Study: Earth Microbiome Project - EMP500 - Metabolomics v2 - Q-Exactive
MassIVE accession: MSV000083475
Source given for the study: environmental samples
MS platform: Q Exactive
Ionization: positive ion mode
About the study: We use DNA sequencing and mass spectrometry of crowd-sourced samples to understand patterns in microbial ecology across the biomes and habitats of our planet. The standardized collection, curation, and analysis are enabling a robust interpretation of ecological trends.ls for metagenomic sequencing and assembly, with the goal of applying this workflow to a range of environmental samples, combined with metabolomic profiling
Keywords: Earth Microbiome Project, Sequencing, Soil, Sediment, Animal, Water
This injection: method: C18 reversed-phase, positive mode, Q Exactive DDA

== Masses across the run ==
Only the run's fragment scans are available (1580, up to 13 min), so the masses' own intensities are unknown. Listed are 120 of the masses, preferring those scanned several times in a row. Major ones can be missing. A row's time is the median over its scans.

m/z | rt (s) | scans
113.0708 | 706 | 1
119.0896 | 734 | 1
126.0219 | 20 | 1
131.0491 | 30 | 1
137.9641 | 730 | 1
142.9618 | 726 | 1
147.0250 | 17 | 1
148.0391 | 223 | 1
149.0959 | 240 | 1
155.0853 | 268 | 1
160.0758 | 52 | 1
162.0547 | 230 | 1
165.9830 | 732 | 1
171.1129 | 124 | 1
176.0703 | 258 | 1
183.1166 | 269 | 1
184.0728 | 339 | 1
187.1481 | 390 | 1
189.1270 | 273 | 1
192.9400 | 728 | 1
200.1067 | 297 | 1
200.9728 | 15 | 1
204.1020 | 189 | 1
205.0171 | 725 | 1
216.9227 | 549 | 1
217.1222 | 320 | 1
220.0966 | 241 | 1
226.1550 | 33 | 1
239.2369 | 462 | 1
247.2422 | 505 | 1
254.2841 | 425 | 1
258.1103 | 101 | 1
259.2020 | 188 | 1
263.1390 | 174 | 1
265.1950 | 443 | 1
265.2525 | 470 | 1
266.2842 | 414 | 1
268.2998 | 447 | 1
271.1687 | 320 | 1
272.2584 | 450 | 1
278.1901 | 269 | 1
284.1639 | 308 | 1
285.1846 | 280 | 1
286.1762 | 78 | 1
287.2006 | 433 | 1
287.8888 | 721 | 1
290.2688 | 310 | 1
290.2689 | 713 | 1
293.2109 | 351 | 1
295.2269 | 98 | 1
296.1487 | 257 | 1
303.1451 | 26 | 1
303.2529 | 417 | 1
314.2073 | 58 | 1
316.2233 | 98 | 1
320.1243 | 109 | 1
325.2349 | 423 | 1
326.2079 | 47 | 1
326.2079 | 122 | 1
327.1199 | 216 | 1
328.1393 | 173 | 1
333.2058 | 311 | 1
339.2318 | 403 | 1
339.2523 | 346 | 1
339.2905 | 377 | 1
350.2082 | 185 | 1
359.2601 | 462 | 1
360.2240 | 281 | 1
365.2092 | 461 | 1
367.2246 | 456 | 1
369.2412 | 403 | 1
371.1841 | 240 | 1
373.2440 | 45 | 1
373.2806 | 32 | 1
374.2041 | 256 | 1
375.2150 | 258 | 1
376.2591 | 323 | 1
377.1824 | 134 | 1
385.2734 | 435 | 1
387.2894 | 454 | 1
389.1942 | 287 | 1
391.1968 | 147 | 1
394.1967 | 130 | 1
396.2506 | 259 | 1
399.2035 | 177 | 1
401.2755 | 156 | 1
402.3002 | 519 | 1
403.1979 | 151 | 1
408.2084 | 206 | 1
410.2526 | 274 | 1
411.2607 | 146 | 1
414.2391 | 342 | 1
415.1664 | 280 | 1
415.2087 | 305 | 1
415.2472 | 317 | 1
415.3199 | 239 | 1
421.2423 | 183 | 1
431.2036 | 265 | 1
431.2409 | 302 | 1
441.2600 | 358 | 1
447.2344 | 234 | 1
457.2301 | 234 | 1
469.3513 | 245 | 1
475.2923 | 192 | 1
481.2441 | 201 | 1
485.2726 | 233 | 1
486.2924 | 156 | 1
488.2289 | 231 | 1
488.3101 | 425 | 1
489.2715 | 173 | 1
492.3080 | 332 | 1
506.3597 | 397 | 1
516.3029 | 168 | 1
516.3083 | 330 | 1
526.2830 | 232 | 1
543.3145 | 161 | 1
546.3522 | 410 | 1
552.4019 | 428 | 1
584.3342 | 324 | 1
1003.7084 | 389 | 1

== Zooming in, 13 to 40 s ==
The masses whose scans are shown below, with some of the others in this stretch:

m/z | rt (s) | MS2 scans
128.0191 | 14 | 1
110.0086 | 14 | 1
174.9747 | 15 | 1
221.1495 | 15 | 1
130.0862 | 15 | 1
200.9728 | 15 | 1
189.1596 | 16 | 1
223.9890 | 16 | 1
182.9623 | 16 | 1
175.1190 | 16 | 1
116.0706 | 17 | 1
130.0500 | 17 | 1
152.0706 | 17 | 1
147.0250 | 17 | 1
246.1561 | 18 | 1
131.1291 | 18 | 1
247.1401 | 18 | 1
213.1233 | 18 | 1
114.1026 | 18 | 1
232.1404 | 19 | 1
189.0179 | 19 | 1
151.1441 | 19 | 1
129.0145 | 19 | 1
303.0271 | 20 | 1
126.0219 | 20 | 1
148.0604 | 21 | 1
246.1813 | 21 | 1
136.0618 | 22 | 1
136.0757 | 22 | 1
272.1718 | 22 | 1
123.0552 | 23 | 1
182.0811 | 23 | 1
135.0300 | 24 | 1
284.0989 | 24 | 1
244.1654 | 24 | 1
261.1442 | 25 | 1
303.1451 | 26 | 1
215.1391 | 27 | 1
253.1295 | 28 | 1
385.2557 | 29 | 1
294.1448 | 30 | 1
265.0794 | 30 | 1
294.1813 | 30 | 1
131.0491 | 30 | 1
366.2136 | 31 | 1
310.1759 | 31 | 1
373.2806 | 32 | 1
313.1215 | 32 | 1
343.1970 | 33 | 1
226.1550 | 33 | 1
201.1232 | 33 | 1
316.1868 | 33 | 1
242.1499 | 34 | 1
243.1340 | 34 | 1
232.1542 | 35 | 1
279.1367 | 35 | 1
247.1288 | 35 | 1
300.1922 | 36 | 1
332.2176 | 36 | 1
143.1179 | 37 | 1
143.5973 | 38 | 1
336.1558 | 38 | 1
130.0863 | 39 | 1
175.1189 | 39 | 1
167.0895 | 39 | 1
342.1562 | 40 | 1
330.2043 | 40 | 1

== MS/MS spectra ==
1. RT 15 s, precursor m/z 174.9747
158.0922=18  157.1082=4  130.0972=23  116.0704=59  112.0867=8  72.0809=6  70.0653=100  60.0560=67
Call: Unknown.

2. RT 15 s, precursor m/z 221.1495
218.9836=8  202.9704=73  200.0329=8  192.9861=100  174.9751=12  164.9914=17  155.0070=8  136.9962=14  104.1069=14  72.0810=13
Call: Ion formula C9H21N2O4+; adduct and structure open. This scan alone may not settle the call.

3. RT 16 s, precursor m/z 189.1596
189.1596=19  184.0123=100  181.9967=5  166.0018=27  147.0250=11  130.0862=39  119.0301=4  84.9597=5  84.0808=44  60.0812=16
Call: Precursor loses C3H9N to 130.0862. Fragments: 130.0862 C6H12NO2+, 84.0808 C5H10N+, 60.0812 C3H10N+. Ion formula C9H21N2O2+; adduct and structure open. Some main peaks are unassigned, so the spectrum may be mixed.

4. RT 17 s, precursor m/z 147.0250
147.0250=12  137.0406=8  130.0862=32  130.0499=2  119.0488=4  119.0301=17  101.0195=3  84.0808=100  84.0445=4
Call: Precursor loses CO to 119.0301.

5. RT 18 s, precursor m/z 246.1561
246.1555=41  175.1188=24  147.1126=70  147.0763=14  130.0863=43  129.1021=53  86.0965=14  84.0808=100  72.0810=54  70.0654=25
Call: Assigned ions: 147.1126 C6H15N2O2+, 84.0808 C5H10N+. C9H20N5O3+; most likely C9H19N5O3 as [M+H]+. No structure assigned. (p = 0.96). Class: Carboxylic acids and derivatives.
Ranked candidates for C9H19N5O3 [M+H]+: 0.22 alanylarginine, CC(N)C(=O)NC(CCCN=C(N)N)C(=O)O | 0.13 Arginylalanine, CC(NC(=O)C(N)CCCNC(=N)N)C(=O)O | 0.65 something else

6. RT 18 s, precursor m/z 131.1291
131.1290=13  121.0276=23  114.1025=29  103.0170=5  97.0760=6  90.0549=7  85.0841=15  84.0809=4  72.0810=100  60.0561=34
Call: Assigned ions: 114.1025 C5H12N3+, 72.0810 C4H10N+. [M+H]+ of C5H14N4: Agmatine, N=C(N)NCCCCN. (p = 0.92). Class: Organonitrogen compounds.
Ranked candidates for C5H14N4 [M+H]+: 0.92 Agmatine, N=C(N)NCCCCN | 0.08 something else

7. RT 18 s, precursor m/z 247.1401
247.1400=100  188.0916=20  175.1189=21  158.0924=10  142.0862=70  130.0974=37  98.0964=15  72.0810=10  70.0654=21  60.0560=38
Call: Peaks explained: 142.0862 C7H12NO2+, 130.0974 C5H12N3O+. C9H19N4O4+; most likely C9H18N4O4 as [M+H]+. No structure assigned. (p = 0.98). Class: Carboxylic acids and derivatives.
Ranked candidates for C9H18N4O4 [M+H]+: 0.47 Octopine, CC(NC(CCCNC(=N)N)C(=O)O)C(=O)O | 0.53 something else

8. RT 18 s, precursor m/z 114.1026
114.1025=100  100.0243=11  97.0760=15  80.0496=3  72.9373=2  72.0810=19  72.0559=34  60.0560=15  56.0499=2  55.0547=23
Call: Appears at about the same time as scan 6, and the two masses fit one molecule, C5H14N4, as [M+H]+ there and [M+H-NH3]+ here. That would make the ion C5H12N3+.

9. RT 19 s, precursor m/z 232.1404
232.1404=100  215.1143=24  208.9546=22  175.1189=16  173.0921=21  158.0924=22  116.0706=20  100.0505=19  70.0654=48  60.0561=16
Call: Precursor loses NH3 to 215.1143. Tentatively Gly-Arg, N=C(N)NCCCC(NC(=O)CN)C(=O)O or a related isomer (C8H17N5O3, [M+H]+). (p = 0.52). Class: Carboxylic acids and derivatives.
Ranked candidates for C8H17N5O3 [M+H]+: 0.37 Gly-Arg, N=C(N)NCCCC(NC(=O)CN)C(=O)O | 0.03 Arginylglycine, N=C(N)NCCCC(N)C(=O)NCC(=O)O | 0.60 something else

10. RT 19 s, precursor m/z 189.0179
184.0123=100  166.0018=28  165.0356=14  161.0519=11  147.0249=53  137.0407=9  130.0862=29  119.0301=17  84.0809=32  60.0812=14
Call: Unknown.

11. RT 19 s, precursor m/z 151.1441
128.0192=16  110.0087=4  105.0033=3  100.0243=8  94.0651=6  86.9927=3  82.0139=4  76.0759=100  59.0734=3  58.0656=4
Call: Ion formula C6H19N2O2+; adduct and structure open. Another ion of the same compound would help confirm this. (p = 0.94)

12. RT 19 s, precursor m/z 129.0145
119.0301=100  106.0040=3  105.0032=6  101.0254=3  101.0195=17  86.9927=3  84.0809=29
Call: Probably not a sample metabolite as such: magnesium adduct ion, MgC2H5N2O3+. (p = 0.75)

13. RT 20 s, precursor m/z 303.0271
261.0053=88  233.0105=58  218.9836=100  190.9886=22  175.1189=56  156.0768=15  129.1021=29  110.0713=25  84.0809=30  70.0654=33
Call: By mass alone: 84.0809 C5H10N+, 70.0654 C4H8N+. Often a marker: 84.0809 (lysine or pipecolate immonium), 70.0654 (proline immonium); isomers are possible.

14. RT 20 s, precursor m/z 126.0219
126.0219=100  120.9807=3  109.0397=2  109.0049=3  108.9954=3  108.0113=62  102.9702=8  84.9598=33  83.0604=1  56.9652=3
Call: Fragments: 108.9954 C2H5O3S+, 108.0113 C2H6NO2S+. [M+H]+ of C2H7NO3S: Taurine, NCCS(=O)(=O)O, or an isomer much like it. (p = 0.93). Class: Organic sulfonic acids and derivatives.
Ranked candidates for C2H7NO3S [M+H]+: 0.48 Taurine, NCCS(=O)(=O)O | 0.52 something else

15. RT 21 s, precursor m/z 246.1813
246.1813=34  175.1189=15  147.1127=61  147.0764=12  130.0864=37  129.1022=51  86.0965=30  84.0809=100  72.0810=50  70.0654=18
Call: Fragment formulas: 147.1127 C6H15N2O2+, 84.0809 C5H10N+. C11H24N3O3+; most likely C11H23N3O3 as [M+H]+. No structure assigned. (p = 0.95). Class: Carboxylic acids and derivatives.
Ranked candidates for C11H23N3O3 [M+H]+: 0.39 Valyllysine, CC(C)C(N)C(=O)NC(CCCCN)C(=O)O | 0.05 Lysylvaline, CC(C)C(NC(=O)C(N)CCCCN)C(=O)O | 0.56 something else

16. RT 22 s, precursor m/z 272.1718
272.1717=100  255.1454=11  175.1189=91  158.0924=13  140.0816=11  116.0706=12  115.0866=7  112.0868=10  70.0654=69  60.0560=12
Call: Assigned ions: 175.1189 C6H15N4O2+, 70.0654 C4H8N+. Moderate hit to Prolylarginine, N=C(N)NCCCC(NC(=O)C1CCCN1)C(=O)O; C11H21N5O3 as [M+H]+. The formula is firmer than the structure. Belongs to Organic acids and derivatives > Carboxylic acids and derivatives.

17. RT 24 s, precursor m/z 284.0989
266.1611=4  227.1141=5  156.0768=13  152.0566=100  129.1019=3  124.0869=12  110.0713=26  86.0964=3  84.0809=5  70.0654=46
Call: Precursor loses C5H8O4 to 152.0566. Fragment formulas: 152.0566 C5H6N5O+, 70.0654 C4H8N+. Tentatively Guanosine, Nc1nc2c(ncn2C2OC(CO)C(O)C2O)c(=O)[nH]1 (C10H13N5O5, [M+H]+). (p = 0.64). Class: Purine nucleosides.
Ranked candidates for C10H13N5O5 [M+H]+: 0.64 Guanosine, Nc1nc2c(ncn2C2OC(CO)C(O)C2O)c(=O)[nH]1 | 0.36 something else

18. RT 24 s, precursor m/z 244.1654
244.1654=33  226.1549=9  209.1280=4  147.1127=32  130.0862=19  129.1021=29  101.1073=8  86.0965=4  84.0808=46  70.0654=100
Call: Fragment formulas: 147.1127 C6H15N2O2+, 129.1021 C6H13N2O+, 84.0808 C5H10N+, 70.0654 C4H8N+. Ion formula C11H22N3O3+; adduct and structure open. (p = 1.00) Class: Carboxylic acids and derivatives.

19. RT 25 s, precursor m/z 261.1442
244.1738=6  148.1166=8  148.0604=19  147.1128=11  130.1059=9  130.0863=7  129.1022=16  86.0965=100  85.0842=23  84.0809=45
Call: Peaks explained: 148.0604 C5H10NO4+, 147.1128 C6H15N2O2+, 130.0863 C6H12NO2+, 129.1022 C6H13N2O+, 86.0965 C5H12N+, 84.0809 C5H10N+. Level 3: C11H20N2O5 | [M+H]+ | Leu-Glu or isomer | CC(C)CC(N)C(=O)NC(CCC(=O)O)C(=O)O. Belongs to Organic acids and derivatives / Carboxylic acids and derivatives.

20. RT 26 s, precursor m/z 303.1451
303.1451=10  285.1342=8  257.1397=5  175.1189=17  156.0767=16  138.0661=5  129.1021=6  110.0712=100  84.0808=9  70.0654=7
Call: Peaks explained: 285.1342 C15H17N4O2+, 156.0767 C6H10N3O2+, 110.0712 C5H8N3+. Level 3: related to the [M+H]+ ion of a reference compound, O=C(Cc1ccccc1)NC(Cc1cnc[nH]1)C(=O)O, with +CH3N (+29.0265 Da). Ion C15H19N4O3+, neutral C15H18N4O3. Treat the relationship as a lead only.

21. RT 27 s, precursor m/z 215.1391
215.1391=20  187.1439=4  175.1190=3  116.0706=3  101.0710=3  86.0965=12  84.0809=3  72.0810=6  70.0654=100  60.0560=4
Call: The precursor loses CO (carbon monoxide) to 187.1439. Marker ions: 72.0810 valine immonium, 70.0654 pyrrolinium (proline/pyrrolidine immonium). Formula C10H18N2O3, ion [M+H]+. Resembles H-Pro-Val-OH (CC(C)C(NC(=O)C1CCCN1)C(=O)O) but not peak for peak; possibly an isomer. Belongs to Organic acids and derivatives > Carboxylic acids and derivatives.

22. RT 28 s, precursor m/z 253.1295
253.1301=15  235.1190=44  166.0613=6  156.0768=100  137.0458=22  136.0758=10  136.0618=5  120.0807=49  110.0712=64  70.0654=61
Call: Fragments: 235.1190 C11H15N4O2+, 156.0768 C6H10N3O2+, 137.0458 C5H5N4O+, 120.0807 C8H10N+, 110.0712 C5H8N3+, 70.0654 C4H8N+. Ion formula C11H17N4O3+; adduct and structure open. (p = 1.00) Class: Carboxylic acids and derivatives.

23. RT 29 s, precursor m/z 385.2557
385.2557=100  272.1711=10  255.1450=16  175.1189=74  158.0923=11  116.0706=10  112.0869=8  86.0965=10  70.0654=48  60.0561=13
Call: Marker ions: 70.0654 pyrrolinium (proline/pyrrolidine immonium). Level 2: C17H32N6O4 | [M+H]+ | CCC(C)C(N)C(=O)N1CCCC1C(=O)NC(CCCN=C(N)N)C(=O)O Regioisomers cannot be ruled out by MS2.

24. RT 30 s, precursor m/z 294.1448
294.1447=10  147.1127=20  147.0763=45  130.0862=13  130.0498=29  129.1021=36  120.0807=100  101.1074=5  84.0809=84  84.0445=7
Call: Marker ions: 120.0807 phenylalanine immonium. Tentative: Phe-Gln (C14H19N3O4, [M+H]+), NC(=O)CCC(NC(=O)C(N)Cc1ccccc1)C(=O)O, or a close isomer. Class: Carboxylic acids and derivatives.

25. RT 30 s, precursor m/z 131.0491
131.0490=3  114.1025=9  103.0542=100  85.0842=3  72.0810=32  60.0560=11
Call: Ion formula C9H7O+; adduct and structure open. (p = 0.96).
Ranked candidates: 0.21 Cinnamic acid, O=C(O)C=Cc1ccccc1 as [M+H-H2O]+ | 0.04 Indenone, O=C1C=Cc2ccccc21 as [M+H]+ | 0.75 something else

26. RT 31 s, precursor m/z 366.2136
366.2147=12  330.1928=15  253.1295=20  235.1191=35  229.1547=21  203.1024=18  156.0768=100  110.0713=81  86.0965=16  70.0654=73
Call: Precursor loses 2 H2O to 330.1928. Peaks explained: 156.0768 C6H10N3O2+, 110.0713 C5H8N3+. Tentatively CC(C)CC(N)C(=O)N1CCCC1C(=O)NC(Cc1cnc[nH]1)C(=O)O or a related isomer (C17H27N5O4, [M+H]+). (p = 0.53).
Ranked candidates for C17H27N5O4 [M+H]+: 0.29 CC(C)CC(N)C(=O)N1CCCC1C(=O)NC(Cc1cnc[nH]1)C(=O)O | 0.06 CCC(C)C(N)C(=O)N1CCCC1C(=O)NC(Cc1cnc[nH]1)C(=O)O | 0.65 something else

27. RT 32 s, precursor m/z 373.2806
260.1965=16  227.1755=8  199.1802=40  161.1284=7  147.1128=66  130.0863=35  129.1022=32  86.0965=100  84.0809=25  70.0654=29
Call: Characteristic ions: 86.0965 leucine/isoleucine immonium. Putatively isoleucylisoleucyllysine (C18H36N4O4, [M+H]+): CCC(C)C(N)C(=O)NC(C(=O)NC(CCCCN)C(=O)O)C(C)CC Regioisomers cannot be ruled out by MS2. Belongs to Organic Polymers > Polypeptides.

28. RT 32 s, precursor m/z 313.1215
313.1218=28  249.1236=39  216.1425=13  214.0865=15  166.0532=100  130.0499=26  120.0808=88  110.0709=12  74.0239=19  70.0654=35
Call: Fragment formulas: 249.1236 C13H17N2O3+, 166.0532 C5H12NO3S+, 120.0808 C8H10N+. Tentatively CS(=O)CCC(NC(=O)C(N)Cc1ccccc1)C(=O)O or a related isomer (C14H20N2O4S, [M+H]+). (p = 0.63) Class: Carboxylic acids and derivatives.

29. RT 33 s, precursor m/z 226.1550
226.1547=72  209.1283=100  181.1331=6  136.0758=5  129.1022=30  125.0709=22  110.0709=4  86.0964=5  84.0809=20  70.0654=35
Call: Peaks explained: 209.1283 C11H17N2O2+, 181.1331 C10H17N2O+, 129.1022 C6H13N2O+, 125.0709 C6H9N2O+, 84.0809 C5H10N+, 70.0654 C4H8N+. C11H20N3O2+; most likely C11H19N3O2 as [M+H]+. No structure assigned. (p = 0.80) Class: Carboxylic acids and derivatives.

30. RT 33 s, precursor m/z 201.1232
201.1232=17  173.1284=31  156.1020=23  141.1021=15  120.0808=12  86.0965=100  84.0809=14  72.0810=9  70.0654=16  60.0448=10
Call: Fragments: 173.1284 C8H17N2O2+, 156.1020 C8H14NO2+, 141.1021 C7H13N2O+, 86.0965 C5H12N+, 84.0809 C5H10N+, 70.0654 C4H8N+. Ion formula C9H17N2O3+; adduct and structure open. (p = 0.98)

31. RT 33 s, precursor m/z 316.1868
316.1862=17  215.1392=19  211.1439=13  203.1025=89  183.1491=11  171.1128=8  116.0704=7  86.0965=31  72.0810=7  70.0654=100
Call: Fragments: 215.1392 C10H19N2O3+, 203.1025 C8H15N2O4+, 86.0965 C5H12N+, 70.0654 C4H8N+. Tentatively Ile-Pro-Ser, CCC(C)C(N)C(=O)N1CCCC1C(=O)NC(CO)C(=O)O or a related isomer (C14H25N3O5, [M+H]+). (p = 0.51) Class: Polypeptides.

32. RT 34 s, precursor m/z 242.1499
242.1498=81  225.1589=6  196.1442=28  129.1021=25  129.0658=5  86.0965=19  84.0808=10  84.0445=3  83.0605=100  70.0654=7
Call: Fragment formulas: 196.1442 C10H18N3O+, 129.1021 C6H13N2O+, 83.0605 C4H7N2+. C11H20N3O3+; most likely C11H19N3O3 as [M+H]+. No structure assigned. (p = 0.84). Class: Carboxylic acids and derivatives.
Ranked candidates for C11H19N3O3 [M+H]+: 0.10 CCC(C)C(NC(=O)C1CCC(N)=N1)C(=O)O (in silico) | 0.09 CC(C)CC(NC(=O)C1CCC(N)=N1)C(=O)O (in silico) | 0.81 something else

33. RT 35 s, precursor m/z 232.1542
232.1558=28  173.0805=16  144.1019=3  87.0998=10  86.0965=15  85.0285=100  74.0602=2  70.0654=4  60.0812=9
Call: Fragment formulas: 173.0805 C8H13O4+, 85.0285 C4H5O2+, 60.0812 C3H10N+. [M]+ of CAR 4:0, C11H22NO4; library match, given at the level the spectrum supports. The spectrum gives chain length, not branching or attachment site. Compound class: acylcarnitine.

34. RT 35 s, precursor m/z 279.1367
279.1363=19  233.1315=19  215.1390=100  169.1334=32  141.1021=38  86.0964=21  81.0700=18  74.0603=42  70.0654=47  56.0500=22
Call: Peaks explained: 215.1390 C10H19N2O3+, 70.0654 C4H8N+. C11H23N2O4S+; most likely C11H22N2O4S as [M+H]+. No structure assigned. (p = 0.95) Class: Carboxylic acids and derivatives.

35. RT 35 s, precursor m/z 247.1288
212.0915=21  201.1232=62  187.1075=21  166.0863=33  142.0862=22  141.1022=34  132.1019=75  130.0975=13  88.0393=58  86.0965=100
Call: Assigned product ions: 201.1232 C9H17N2O3+, 132.1019 C6H14NO2+, 88.0393 C3H6NO2+, 86.0965 C5H12N+. aspartylleucine, C10H18N2O5, [M+H]+, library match (level 2). SMILES CC(C)CC(NC(=O)C(N)CC(=O)O)C(=O)O Stereochemistry is not determined. Compound class: Carboxylic acids and derivatives.

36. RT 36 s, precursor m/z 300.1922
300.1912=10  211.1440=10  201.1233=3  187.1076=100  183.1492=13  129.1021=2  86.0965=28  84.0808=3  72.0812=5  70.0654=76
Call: Fragments: 187.1076 C8H15N2O3+, 183.1492 C10H19N2O+, 86.0965 C5H12N+, 70.0654 C4H8N+. C14H26N3O4+; most likely C14H25N3O4 as [M+H]+. No structure assigned. (p = 1.00). Class: Carboxylic acids and derivatives.
Ranked candidates for C14H25N3O4 [M+H]+: 0.16 Ile-Pro-Ala, CCC(C)C(N)C(=O)N1CCCC1C(=O)NC(C)C(=O)O | 0.11 Leu-Pro-Ala, CC(C)CC(N)C(=O)N1CCCC1C(=O)NC(C)C(=O)O | 0.73 something else

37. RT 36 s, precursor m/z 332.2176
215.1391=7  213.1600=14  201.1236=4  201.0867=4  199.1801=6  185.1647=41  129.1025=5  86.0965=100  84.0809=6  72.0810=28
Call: Fragment formulas: 213.1600 C11H21N2O2+, 185.1647 C10H21N2O+, 86.0965 C5H12N+, 72.0810 C4H10N+. C15H30N3O5+; most likely C15H29N3O5 as [M+H]+. No structure assigned. (p = 0.98).
Ranked candidates for C15H29N3O5 [M+H]+: 0.09 Leu-Val-Thr, CC(C)CC(N)C(=O)NC(C(=O)NC(C(=O)O)C(C)O)C(C)C | 0.03 Ile-Val-Thr, CCC(C)C(N)C(=O)NC(C(=O)NC(C(=O)O)C(C)O)C(C)C | 0.88 something else

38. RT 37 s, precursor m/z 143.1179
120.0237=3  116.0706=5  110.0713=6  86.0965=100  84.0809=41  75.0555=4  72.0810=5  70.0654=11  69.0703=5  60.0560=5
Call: Fragment formulas: 86.0965 C5H12N+, 84.0809 C5H10N+, 72.0810 C4H10N+, 70.0654 C4H8N+. Ion formula C7H15N2O+; adduct and structure open. (p = 0.99)

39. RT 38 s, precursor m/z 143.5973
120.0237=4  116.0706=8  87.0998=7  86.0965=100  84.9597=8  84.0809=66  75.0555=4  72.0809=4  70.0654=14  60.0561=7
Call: Not annotated.

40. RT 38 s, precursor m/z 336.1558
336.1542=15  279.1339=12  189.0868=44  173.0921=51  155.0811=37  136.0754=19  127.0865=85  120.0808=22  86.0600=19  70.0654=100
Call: Fragment formulas: 189.0868 C7H13N2O4+, 173.0921 C7H13N2O3+, 155.0811 C7H11N2O2+, 127.0865 C6H11N2O+, 120.0808 C8H10N+, 70.0654 C4H8N+. Tentatively Gly-Pro-Tyr, NCC(=O)N1CCCC1C(=O)NC(Cc1ccc(O)cc1)C(=O)O or a related isomer (C16H21N3O5, [M+H]+). (p = 0.64)

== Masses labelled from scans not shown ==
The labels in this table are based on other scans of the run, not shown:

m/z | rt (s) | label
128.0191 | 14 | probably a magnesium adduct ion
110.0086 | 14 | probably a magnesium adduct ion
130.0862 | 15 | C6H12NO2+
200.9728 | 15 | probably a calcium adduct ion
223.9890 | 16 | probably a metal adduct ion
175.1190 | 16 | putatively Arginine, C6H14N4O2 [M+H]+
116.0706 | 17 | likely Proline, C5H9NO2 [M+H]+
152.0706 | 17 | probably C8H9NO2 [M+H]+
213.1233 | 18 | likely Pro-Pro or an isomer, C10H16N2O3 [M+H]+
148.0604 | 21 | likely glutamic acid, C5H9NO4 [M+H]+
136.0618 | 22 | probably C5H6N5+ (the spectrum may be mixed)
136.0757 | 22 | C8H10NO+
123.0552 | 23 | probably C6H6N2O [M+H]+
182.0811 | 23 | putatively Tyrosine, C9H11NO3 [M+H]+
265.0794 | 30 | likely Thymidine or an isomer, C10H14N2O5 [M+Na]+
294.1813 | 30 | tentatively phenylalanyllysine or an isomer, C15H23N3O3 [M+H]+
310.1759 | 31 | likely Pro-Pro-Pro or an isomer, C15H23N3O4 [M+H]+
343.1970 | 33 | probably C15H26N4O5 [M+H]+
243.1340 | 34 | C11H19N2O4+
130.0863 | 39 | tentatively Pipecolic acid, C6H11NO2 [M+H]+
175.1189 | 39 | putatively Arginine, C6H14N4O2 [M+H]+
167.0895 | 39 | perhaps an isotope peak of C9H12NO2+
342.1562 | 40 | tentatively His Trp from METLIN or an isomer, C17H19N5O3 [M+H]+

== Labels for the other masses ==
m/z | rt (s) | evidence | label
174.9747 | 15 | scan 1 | not assigned
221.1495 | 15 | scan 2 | probably C9H21N2O4+
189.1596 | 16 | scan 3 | probably C9H21N2O2+ (the spectrum may be mixed)
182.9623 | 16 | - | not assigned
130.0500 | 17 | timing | probably [M+H-H2O]+ of the molecule that gives 148.0604 (likely glutamic acid)
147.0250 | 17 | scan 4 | not assigned
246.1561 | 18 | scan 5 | probably C9H19N5O3 [M+H]+
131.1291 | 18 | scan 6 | Agmatine, C5H14N4 [M+H]+
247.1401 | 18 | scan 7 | probably C9H18N4O4 [M+H]+
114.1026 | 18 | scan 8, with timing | probably [M+H-NH3]+ of the molecule that gives 131.1291 (Agmatine)
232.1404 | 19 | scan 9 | tentatively Gly-Arg or an isomer, C8H17N5O3 [M+H]+
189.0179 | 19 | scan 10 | not assigned
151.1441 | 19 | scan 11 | probably C6H19N2O2+
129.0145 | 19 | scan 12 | probably a magnesium adduct ion
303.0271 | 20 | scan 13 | not assigned
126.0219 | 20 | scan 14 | Taurine or an isomer, C2H7NO3S [M+H]+
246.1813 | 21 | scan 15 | probably C11H23N3O3 [M+H]+
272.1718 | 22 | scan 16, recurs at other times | tentatively Prolylarginine or an isomer, C11H21N5O3 [M+H]+ (perhaps background, or a peak's tail)
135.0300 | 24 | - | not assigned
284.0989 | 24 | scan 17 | tentatively Guanosine, C10H13N5O5 [M+H]+
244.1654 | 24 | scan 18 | C11H22N3O3+
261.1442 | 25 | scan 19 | tentatively Leu-Glu or an isomer, C11H20N2O5 [M+H]+
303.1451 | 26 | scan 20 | probably C15H18N4O3 [M+H]+
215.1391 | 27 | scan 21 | tentatively H-Pro-Val-OH or an isomer, C10H18N2O3 [M+H]+
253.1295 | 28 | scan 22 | C11H17N4O3+
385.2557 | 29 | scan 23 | putatively CCC(C)C(N)C(=O)N1CCCC1C(=O)NC(CCCN=C(N)N)C(=O)O or an isomer, C17H32N6O4 [M+H]+
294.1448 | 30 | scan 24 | tentatively Phe-Gln or an isomer, C14H19N3O4 [M+H]+
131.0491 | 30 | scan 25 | C9H7O+
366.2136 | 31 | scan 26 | tentatively CC(C)CC(N)C(=O)N1CCCC1C(=O)NC(Cc1cnc[nH]1)C(=O)O or an isomer, C17H27N5O4 [M+H]+
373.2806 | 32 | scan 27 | putatively isoleucylisoleucyllysine or an isomer, C18H36N4O4 [M+H]+
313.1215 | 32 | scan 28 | tentatively CS(=O)CCC(NC(=O)C(N)Cc1ccccc1)C(=O)O or an isomer, C14H20N2O4S [M+H]+
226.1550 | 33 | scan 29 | probably C11H19N3O2 [M+H]+
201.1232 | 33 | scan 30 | C9H17N2O3+
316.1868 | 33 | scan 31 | tentatively Ile-Pro-Ser or an isomer, C14H25N3O5 [M+H]+
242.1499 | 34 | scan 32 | probably C11H19N3O3 [M+H]+
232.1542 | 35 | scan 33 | putatively CAR 4:0, C11H22NO4 [M]+
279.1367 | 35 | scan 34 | probably C11H22N2O4S [M+H]+
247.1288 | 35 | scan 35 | putatively aspartylleucine or an isomer, C10H18N2O5 [M+H]+
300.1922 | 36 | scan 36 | probably C14H25N3O4 [M+H]+
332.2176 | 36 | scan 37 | probably C15H29N3O5 [M+H]+
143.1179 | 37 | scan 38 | C7H15N2O+
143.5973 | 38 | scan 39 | not assigned
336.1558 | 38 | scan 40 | tentatively Gly-Pro-Tyr or an isomer, C16H21N3O5 [M+H]+
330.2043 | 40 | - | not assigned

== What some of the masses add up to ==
- At 18 s, 2 masses probably come from one molecule, Agmatine (C5H14N4): 131.1291 [M+H]+ and 114.1026 [M+H-NH3]+.
- At 21 s, 2 masses probably come from one molecule, likely glutamic acid (C5H9NO4): 148.0604 [M+H]+ and 130.0500 [M+H-H2O]+.